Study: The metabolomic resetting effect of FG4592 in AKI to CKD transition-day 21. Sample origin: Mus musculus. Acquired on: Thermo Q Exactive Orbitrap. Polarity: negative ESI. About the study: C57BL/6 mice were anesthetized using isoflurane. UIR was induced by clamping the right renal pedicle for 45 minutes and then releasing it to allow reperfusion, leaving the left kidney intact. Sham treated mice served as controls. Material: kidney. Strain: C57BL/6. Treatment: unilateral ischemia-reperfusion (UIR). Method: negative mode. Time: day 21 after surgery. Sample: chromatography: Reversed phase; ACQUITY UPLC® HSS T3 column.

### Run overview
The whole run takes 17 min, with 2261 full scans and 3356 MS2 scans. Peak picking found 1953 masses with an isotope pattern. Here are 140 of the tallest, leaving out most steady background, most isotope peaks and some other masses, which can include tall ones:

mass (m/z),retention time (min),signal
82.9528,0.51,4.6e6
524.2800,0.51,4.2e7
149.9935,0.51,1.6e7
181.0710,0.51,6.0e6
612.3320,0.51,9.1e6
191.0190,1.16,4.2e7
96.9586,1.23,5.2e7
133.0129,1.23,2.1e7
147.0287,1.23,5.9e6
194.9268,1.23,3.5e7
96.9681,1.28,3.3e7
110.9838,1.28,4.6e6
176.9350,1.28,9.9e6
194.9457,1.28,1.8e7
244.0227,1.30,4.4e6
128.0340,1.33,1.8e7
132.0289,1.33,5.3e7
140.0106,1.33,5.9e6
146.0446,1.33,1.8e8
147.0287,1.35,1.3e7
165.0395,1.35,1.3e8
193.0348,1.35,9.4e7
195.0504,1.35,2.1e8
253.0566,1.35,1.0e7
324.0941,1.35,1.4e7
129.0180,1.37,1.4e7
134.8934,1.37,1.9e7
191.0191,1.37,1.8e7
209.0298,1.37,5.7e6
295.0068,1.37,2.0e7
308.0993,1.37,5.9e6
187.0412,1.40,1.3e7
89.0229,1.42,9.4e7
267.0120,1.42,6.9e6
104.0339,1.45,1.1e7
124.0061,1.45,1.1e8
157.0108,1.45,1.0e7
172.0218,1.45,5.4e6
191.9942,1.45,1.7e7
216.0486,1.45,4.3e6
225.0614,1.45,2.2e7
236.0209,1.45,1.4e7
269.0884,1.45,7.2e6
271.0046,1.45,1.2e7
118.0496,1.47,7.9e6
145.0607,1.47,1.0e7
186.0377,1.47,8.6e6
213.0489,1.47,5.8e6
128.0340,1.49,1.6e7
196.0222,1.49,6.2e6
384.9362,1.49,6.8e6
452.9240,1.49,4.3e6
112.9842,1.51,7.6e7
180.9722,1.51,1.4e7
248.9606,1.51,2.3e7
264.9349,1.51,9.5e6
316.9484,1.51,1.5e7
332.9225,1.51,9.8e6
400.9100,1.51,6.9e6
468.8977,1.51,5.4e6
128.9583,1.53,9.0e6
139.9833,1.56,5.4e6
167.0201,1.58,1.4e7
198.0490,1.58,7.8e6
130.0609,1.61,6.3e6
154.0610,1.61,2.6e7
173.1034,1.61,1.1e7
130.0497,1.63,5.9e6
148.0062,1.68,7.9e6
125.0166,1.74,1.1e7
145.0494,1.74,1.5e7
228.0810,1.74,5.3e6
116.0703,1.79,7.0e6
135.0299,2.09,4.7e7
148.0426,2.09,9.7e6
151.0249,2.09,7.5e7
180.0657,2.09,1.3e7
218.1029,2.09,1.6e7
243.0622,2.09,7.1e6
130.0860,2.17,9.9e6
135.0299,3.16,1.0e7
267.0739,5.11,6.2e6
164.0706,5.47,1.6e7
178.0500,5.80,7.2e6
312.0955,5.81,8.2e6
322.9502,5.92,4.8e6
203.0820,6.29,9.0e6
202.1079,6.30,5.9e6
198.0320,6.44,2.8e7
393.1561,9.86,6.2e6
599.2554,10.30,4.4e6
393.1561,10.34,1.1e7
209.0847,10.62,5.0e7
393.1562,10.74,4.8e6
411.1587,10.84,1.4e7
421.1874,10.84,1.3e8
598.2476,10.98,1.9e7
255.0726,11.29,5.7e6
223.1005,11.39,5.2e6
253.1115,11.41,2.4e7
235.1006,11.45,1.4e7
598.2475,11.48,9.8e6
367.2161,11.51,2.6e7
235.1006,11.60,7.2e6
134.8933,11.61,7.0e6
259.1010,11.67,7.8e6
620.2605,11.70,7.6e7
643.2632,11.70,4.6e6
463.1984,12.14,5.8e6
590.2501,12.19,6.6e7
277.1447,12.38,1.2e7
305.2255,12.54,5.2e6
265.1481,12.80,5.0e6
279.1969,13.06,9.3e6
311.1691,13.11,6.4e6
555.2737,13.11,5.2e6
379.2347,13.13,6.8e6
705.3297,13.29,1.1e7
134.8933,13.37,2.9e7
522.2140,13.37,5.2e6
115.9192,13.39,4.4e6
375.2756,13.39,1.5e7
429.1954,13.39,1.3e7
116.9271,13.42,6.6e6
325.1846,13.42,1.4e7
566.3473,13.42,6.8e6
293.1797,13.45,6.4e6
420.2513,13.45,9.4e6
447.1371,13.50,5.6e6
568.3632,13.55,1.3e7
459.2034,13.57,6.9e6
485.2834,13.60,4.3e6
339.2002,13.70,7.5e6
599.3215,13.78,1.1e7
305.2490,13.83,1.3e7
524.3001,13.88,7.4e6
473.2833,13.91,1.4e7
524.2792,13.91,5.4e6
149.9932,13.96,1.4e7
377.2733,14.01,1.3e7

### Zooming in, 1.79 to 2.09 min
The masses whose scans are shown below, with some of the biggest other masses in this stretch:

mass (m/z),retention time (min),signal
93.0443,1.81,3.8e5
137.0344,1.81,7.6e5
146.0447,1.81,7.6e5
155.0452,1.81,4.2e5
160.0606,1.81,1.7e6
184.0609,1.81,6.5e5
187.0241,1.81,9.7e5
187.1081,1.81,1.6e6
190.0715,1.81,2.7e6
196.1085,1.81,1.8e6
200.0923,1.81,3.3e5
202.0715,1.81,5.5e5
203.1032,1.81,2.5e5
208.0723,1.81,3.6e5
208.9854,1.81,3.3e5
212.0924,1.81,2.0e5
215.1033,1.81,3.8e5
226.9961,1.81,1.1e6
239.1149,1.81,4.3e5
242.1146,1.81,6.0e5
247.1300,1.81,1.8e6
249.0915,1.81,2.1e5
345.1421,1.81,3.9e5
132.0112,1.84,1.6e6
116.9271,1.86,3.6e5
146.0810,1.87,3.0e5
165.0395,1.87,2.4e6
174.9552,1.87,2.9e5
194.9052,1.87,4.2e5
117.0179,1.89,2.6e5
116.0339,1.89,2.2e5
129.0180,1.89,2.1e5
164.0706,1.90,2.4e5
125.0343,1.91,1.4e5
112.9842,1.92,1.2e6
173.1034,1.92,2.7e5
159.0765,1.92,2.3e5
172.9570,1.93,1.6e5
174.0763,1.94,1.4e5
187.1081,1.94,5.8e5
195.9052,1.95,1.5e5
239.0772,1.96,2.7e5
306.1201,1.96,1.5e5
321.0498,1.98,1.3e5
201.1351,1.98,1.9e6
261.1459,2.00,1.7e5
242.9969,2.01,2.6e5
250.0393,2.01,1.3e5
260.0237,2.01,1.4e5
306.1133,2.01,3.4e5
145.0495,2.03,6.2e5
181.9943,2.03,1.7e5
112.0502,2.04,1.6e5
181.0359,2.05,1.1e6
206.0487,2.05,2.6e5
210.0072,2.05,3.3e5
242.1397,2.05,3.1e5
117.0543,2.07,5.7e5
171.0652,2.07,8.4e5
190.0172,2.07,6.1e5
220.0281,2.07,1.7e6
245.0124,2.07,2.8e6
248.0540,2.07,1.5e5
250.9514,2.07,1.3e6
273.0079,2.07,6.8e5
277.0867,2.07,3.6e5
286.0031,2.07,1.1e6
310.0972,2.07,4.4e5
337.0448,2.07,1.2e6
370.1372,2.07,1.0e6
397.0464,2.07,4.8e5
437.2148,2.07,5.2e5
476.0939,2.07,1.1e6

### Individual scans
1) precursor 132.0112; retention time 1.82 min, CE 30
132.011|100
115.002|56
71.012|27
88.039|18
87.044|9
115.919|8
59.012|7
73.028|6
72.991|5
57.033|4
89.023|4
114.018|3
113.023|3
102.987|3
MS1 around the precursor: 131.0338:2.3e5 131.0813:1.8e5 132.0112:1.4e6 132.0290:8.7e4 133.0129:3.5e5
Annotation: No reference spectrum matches. No confident formula. Low-mass fragments fit 73.028 C3H5O2-, 71.012 C3H3O2-, 59.012 C2H3O2-, 57.033 C3H5O-.

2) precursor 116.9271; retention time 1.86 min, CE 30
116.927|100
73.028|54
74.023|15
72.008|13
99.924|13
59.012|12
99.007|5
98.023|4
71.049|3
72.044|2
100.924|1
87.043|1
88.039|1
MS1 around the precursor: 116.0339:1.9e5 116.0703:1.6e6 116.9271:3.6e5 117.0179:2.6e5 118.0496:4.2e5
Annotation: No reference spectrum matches. No confident formula. The spectrum may be mixed.

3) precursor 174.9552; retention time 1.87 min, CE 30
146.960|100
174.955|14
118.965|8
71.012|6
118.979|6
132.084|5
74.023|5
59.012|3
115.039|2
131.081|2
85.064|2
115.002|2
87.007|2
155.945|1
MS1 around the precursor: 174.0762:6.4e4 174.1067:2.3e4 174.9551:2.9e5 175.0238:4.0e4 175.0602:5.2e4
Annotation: Reads as inorganic or metal-containing ion. Confidence 0.80.

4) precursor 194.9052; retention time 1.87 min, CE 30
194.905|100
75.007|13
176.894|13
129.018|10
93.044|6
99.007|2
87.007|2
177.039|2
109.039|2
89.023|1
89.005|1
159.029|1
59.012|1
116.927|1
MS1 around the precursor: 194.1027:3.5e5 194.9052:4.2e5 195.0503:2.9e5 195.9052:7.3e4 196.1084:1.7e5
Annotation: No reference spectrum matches. No confident formula. Neutral losses: H2O to 176.894.

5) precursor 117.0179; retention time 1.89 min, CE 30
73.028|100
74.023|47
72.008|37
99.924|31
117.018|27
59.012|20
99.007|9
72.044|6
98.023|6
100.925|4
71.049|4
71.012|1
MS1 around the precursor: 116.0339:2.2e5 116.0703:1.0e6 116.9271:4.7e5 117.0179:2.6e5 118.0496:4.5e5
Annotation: Likely formula C4H6O4 ([M-H]-, ion C4H5O4-). A better scan would help confirm this. Confidence 0.93. The spectrum may be mixed.
Peak assignments:
  m/z 59.012 C2H3O2- loss of C2H2O2
  m/z 73.028 C3H5O2- loss of CO2
  m/z 99.007 C4H3O3- loss of H2O
  m/z 117.018 C4H5O4- precursor
Ranked candidates for C4H6O4 [M-H]-:
  Succinic acid, O=C(O)CCC(=O)O, p=35%
  Methylmalonic acid, CC(C(=O)O)C(=O)O, p=4%
  3-Methoxy-3-oxopropanoic acid, COC(=O)CC(=O)O, p=3%
  other, p=58%

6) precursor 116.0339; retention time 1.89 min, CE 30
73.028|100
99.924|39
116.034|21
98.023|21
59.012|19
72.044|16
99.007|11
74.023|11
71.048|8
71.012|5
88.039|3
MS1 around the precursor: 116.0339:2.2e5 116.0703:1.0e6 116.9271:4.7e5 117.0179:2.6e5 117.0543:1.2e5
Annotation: Likely formula C4H7NO3 ([M-H]-, ion C4H6NO3-). A better scan would help confirm this. Confidence 0.87. The spectrum may be mixed.
Peak assignments:
  m/z 59.012 C2H3O2- loss of C2H3NO
  m/z 71.012 C3H3O2- loss of CH3NO
  m/z 72.044 C3H6NO- loss of CO2
  m/z 73.028 C3H5O2- loss of HNCO
  m/z 74.023 C2H4NO2- loss of C2H2O
  m/z 98.023 C4H4NO2- loss of H2O
  m/z 99.007 C4H3O3- loss of NH3
  m/z 116.034 C4H6NO3- precursor
Ranked candidates for C4H7NO3 [M-H]-:
  Succinamic acid, NC(=O)CCC(=O)O, p=20%
  3-amino-2-methyl-3-oxopropanoic acid, CC(C(N)=O)C(=O)O, p=9%
  other, p=71%

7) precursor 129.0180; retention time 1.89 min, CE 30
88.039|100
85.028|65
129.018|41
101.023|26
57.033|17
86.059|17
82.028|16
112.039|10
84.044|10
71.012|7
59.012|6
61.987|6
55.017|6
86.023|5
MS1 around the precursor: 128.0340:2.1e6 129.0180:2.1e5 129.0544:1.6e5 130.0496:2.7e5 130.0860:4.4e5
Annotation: Likely formula C5H6O4 ([M-H]-, ion C5H5O4-). The spectrum may be mixed.

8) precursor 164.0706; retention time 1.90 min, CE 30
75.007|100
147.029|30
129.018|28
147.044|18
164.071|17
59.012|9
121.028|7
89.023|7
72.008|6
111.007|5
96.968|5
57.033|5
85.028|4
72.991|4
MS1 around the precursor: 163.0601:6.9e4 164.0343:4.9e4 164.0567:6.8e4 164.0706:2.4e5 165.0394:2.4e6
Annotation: The ion is C9H10NO2-. Possibly formed in the source. Much of the strong signal is not assigned to this ion.

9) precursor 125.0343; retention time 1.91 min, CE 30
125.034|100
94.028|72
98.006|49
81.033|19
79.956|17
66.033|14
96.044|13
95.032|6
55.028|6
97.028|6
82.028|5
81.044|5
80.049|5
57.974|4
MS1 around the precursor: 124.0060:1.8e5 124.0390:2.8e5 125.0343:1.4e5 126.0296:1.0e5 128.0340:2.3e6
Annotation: Tentative composition C5H5N2O2-.

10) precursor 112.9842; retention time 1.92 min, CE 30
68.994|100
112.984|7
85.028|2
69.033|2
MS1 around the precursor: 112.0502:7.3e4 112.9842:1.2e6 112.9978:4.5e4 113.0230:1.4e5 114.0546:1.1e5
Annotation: Likely Trifluoroacetic acid, O=C(O)C(F)(F)F (C2HF3O2, [M-H]-). Confidence 0.82.
Peak assignments:
  m/z 68.994 CF3- loss of CO2
  m/z 112.984 C2F3O2- precursor
Ranked candidates for C2HF3O2 [M-H]-:
  Trifluoroacetic acid, O=C(O)C(F)(F)F, p=82%
  other, p=18%

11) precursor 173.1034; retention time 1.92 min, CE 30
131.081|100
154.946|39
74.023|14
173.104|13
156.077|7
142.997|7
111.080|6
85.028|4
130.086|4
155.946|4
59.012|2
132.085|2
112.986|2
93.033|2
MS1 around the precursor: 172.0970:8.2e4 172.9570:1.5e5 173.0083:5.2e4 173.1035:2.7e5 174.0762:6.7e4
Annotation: Likely Arginine, NC(N)=NCCCC(N)C(=O)O (C6H14N4O2, [M-H]-). Confidence 0.84. The spectrum may be mixed.
Peak assignments:
  m/z 74.023 C2H4NO2- glycinate
  m/z 85.028 C4H5O2- loss of C2H8N4
  m/z 131.081 C5H11N2O2- loss of CH2N2
  m/z 156.077 C6H10N3O2- loss of NH3
  m/z 173.104 C6H13N4O2- precursor
Ranked candidates for C6H14N4O2 [M-H]-:
  Arginine, NC(N)=NCCCC(N)C(=O)O, p=84%
  other, p=16%

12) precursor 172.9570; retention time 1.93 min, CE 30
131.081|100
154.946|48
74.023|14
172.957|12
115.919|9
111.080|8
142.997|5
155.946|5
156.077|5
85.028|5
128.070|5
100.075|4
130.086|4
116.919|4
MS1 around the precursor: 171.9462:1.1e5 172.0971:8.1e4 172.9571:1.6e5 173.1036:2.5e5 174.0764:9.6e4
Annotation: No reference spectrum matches. No confident formula. Neutral losses: H2O to 154.946. The spectrum may be mixed.

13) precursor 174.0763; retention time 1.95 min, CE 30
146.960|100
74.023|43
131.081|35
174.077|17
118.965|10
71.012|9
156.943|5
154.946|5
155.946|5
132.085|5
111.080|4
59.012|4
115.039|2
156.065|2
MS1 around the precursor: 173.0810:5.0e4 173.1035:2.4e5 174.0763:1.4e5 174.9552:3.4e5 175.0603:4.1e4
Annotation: The ion is C7H12NO4-. Much of the strong signal is not assigned to this ion.

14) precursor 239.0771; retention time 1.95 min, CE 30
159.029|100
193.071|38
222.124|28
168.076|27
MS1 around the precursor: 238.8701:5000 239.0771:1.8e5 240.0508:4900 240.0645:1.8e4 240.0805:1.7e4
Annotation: Tentative composition C8H15O8-. Confidence 0.55.
Peak assignments:
  m/z 159.029 C6H7O5-
  m/z 193.071 C7H13O6- loss of CH2O2

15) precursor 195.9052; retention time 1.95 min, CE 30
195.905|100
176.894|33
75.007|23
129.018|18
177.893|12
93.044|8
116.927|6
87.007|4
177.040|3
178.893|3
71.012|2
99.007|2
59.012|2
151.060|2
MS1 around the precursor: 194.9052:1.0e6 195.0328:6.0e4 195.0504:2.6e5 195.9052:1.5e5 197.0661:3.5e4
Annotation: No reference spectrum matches. No confident formula. Neutral losses: H2O to 177.893.

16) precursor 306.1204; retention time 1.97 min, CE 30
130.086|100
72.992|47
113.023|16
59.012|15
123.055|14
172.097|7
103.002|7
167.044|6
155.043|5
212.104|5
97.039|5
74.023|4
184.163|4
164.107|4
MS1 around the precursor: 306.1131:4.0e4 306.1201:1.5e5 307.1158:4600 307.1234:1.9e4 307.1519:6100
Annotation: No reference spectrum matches. Ranked ion formulas (unconfirmed): C11H21N3O5P- 0.15. Neutral losses: C6H8O6 to 130.086. Low-mass fragments fit 103.002 C3H3O4-, 72.992 C2HO3-, 59.012 C2H3O2-.

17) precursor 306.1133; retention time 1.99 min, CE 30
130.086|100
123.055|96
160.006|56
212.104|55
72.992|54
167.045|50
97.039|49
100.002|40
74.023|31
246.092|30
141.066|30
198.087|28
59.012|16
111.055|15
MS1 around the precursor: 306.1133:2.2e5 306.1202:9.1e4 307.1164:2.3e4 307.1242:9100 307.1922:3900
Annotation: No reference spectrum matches. Ranked ion formulas (unconfirmed): C11H20N3O5S- 0.13. Neutral losses: C2H4O2 to 246.092. Low-mass fragments fit 100.002 C3H2NO3-, 74.023 C2H4NO2-, 72.992 C2HO3-, 59.012 C2H3O2-. Commonly read as 74.023 (glycinate), though other structures fit.

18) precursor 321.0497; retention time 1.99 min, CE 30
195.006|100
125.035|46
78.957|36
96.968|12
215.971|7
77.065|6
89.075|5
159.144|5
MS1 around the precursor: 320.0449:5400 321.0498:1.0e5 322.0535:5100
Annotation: The ion is C10H14N2O8P-. Confidence 1.00.
Peak assignments:
  m/z 78.957 O3P-
  m/z 96.968 H2O4P-
  m/z 195.006 C5H8O6P-

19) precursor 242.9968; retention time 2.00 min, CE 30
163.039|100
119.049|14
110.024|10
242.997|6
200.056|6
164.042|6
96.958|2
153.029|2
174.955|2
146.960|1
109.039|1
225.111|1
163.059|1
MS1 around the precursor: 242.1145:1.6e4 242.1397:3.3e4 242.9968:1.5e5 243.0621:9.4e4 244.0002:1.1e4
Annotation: Likely formula C9H8O6S ([M-H]-, ion C9H7O6S-). Confidence 0.98. Likely class: Cinnamic acids and derivatives.
Peak assignments:
  m/z 119.049 C8H7O-
  m/z 163.039 C9H7O3- loss of SO3
  m/z 242.997 C9H7O6S- precursor

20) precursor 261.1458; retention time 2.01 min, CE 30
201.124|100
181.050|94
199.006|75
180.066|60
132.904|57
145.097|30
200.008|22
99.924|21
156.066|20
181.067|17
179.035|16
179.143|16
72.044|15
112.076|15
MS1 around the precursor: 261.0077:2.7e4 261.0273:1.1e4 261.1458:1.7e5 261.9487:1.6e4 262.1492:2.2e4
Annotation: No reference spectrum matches. No confident formula. Neutral losses: C2H4O2 to 201.124. Low-mass fragments fit 72.044 C3H6NO-.

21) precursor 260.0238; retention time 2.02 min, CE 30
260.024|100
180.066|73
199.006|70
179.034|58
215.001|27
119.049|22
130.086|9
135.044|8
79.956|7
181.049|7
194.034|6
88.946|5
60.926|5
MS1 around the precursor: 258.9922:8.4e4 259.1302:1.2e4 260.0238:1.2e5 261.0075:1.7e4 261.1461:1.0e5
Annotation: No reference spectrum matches. Ranked ion formulas (unconfirmed): C9H10NO6S- 0.62. Top candidate: [M-H]- of C9H11NO6S. If C9H10NO6S-: assigned product ions: 215.001 C8H7O5S-, 199.006 C8H7O4S-, 181.049 C9H9O4-, 180.066 C9H10NO3-, 179.034 C9H7O4-, 135.044 C8H7O2-, 119.049 C8H7O-. Neutral losses: CH3NO to 215.001, SO3 to 180.066.

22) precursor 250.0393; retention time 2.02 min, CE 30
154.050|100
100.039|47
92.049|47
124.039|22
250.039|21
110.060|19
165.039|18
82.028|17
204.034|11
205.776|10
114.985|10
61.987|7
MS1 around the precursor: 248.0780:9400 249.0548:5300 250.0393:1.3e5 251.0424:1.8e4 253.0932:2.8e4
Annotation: Tentative composition C8H12NO6S-. Another ion of the same compound would help confirm this. Confidence 0.67.
Peak assignments:
  m/z 82.028 C4H4NO-
  m/z 92.049 C6H6N-
  m/z 100.039 C4H6NO2-
  m/z 110.060 C6H8NO-
  m/z 114.985 C4H3O2S-
  m/z 124.039 C6H6NO2-
  m/z 154.050 C7H8NO3- loss of CH4O3S
  m/z 165.039 C5H9O6- loss of C3H3NS
  m/z 204.034 C7H10NO4S- loss of CH2O2
  m/z 250.039 C8H12NO6S- precursor

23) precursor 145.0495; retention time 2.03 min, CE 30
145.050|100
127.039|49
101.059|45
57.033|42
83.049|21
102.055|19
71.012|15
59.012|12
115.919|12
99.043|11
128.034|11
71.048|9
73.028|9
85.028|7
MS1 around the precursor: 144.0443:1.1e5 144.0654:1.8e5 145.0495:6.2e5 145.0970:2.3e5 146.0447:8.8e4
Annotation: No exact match. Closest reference: 3-Hydroxyglutaric acid, O=C(O)CC(O)CC(=O)O ([M-H]- 147.0299), shifted by -1.9793 (+CH2 -O). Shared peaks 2, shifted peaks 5. Formula C6H10O4, [M-H]-. The formula is firmer than the structure.
Peak assignments:
  m/z 57.033 C3H5O- loss of C3H4O3
  m/z 59.012 C2H3O2- loss of C4H6O2
  m/z 83.049 C5H7O- loss of CH2O3
  m/z 85.028 C4H5O2- loss of C2H4O2
  m/z 99.043 C5H7O2- loss of CH2O2
  m/z 101.059 C5H9O2- loss of CO2
  m/z 127.039 C6H7O3- loss of H2O
  m/z 145.050 C6H9O4- precursor

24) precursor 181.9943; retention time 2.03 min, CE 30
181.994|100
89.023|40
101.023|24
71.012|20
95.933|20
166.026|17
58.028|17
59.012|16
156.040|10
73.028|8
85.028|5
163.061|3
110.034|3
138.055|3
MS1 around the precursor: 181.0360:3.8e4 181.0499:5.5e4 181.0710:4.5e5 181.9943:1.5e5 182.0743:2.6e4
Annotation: [M-H]- of C4H9NO3S2; best candidate, uncertain: O=S(O)(=S)N1CCOCC1. Confidence 0.54.
Peak assignments:
  m/z 58.028 C2H4NO-
  m/z 59.012 C2H3O2-
  m/z 71.012 C3H3O2-
  m/z 73.028 C3H5O2-
  m/z 85.028 C4H5O2- loss of H3NOS2
  m/z 89.023 C3H5O3- loss of CH3NS2
  m/z 101.023 C4H5O3- loss of H3NS2
  m/z 181.994 C4H8NO3S2- precursor
Ranked candidates for C4H9NO3S2 [M-H]-:
  O=S(O)(=S)N1CCOCC1, p=54%
  other, p=46%

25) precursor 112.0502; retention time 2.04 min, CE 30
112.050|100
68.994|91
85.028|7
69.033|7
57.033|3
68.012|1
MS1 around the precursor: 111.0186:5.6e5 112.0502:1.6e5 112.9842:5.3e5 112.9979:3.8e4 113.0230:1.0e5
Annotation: Tentative composition C4H6N3O-.

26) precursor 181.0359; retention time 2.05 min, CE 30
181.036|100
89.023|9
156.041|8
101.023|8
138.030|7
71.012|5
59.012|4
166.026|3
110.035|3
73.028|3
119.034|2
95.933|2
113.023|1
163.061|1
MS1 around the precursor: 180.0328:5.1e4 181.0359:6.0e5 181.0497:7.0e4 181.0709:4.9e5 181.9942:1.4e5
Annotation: The ion is C6H5N4O3-.

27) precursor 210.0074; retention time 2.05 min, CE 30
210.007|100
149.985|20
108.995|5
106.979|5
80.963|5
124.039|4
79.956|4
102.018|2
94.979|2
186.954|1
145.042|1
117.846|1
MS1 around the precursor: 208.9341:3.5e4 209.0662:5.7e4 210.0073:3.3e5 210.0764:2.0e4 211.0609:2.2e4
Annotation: The ion is C5H8NO6S-. Confidence 1.00.
Peak assignments:
  m/z 80.963 HO3S-
  m/z 94.979 CH3O3S-
  m/z 102.018 C3H4NO3-
  m/z 106.979 C2H3O3S-
  m/z 108.995 C2H5O3S-
  m/z 149.985 C3H4NO4S- loss of C2H4O2
  m/z 210.007 C5H8NO6S- precursor

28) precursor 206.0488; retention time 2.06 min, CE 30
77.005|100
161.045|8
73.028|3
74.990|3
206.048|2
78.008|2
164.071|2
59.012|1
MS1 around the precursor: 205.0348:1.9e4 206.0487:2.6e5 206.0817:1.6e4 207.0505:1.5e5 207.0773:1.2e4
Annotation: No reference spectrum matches. No confident formula. Neutral losses: C5H7NO3 to 77.005.

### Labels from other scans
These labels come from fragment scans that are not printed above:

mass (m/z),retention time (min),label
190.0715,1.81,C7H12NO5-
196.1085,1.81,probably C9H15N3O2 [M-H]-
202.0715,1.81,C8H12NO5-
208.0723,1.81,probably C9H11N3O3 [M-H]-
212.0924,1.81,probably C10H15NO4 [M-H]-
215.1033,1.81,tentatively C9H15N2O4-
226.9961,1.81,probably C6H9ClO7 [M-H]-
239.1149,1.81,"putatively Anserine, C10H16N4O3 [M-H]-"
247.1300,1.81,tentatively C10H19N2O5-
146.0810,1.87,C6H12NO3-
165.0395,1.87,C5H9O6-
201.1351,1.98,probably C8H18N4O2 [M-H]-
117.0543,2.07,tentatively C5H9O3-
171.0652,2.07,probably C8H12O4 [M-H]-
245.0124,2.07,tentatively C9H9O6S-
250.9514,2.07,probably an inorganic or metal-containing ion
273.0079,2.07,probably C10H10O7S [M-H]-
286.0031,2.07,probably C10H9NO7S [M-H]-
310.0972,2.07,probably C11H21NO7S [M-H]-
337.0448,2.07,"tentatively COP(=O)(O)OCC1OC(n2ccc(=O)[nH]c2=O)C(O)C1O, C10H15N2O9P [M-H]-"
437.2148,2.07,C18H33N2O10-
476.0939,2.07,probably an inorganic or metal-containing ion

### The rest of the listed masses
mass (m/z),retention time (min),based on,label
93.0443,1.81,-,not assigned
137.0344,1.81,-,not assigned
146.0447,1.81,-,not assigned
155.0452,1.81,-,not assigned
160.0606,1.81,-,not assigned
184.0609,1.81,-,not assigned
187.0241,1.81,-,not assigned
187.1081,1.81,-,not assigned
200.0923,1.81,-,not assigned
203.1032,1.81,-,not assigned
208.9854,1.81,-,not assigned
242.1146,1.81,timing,probably [M+HCOO]- of the molecule that gives 196.1085 (C9H15N3O2)
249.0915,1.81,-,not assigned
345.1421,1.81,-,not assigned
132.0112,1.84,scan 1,not assigned
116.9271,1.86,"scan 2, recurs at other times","not assigned (perhaps background, or a peak's tail)"
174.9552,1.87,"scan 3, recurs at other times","probably an inorganic or metal-containing ion (perhaps background, or a peak's tail)"
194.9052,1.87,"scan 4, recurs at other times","not assigned (perhaps background, or a peak's tail)"
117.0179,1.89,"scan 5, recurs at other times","probably C4H6O4 [M-H]- (the spectrum may be mixed) (perhaps background, or a peak's tail)"
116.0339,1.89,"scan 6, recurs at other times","probably C4H7NO3 [M-H]- (the spectrum may be mixed) (perhaps background, or a peak's tail)"
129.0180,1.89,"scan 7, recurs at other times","probably C5H6O4 [M-H]- (the spectrum may be mixed) (perhaps background, or a peak's tail)"
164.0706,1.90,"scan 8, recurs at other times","probably C9H10NO2- (the spectrum may be mixed) (perhaps background, or a peak's tail)"
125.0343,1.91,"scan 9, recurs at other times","tentatively C5H5N2O2- (perhaps background, or a peak's tail)"
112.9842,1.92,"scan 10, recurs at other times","likely Trifluoroacetic acid, C2HF3O2 [M-H]-, usually a lab contaminant (perhaps background, or a peak's tail)"
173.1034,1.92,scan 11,"likely Arginine, C6H14N4O2 [M-H]- (the spectrum may be mixed)"
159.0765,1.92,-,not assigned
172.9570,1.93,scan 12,not assigned
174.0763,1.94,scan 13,probably C7H12NO4- (the spectrum may be mixed)
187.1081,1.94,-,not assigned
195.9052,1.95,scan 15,not assigned
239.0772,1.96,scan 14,tentatively C8H15O8-
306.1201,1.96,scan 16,not assigned
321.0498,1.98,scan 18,C10H14N2O8P-
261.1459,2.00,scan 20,not assigned
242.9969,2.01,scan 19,probably C9H8O6S [M-H]-
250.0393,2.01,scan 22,tentatively C8H12NO6S-
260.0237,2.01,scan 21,not assigned
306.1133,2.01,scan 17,not assigned
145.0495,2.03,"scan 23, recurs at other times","probably C6H10O4 [M-H]- (perhaps background, or a peak's tail)"
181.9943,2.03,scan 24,"tentatively O=S(O)(=S)N1CCOCC1, C4H9NO3S2 [M-H]-"
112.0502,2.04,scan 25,tentatively C4H6N3O-
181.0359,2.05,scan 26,probably C6H5N4O3-
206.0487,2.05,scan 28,not assigned
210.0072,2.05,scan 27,C5H8NO6S-
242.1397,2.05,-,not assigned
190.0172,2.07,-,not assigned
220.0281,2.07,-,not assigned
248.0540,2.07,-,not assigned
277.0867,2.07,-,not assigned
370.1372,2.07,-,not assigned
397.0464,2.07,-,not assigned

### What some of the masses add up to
- At 1.81 min, 2 masses probably come from one molecule, C9H15N3O2: 196.1085 [M-H]- and 242.1146 [M+HCOO]-.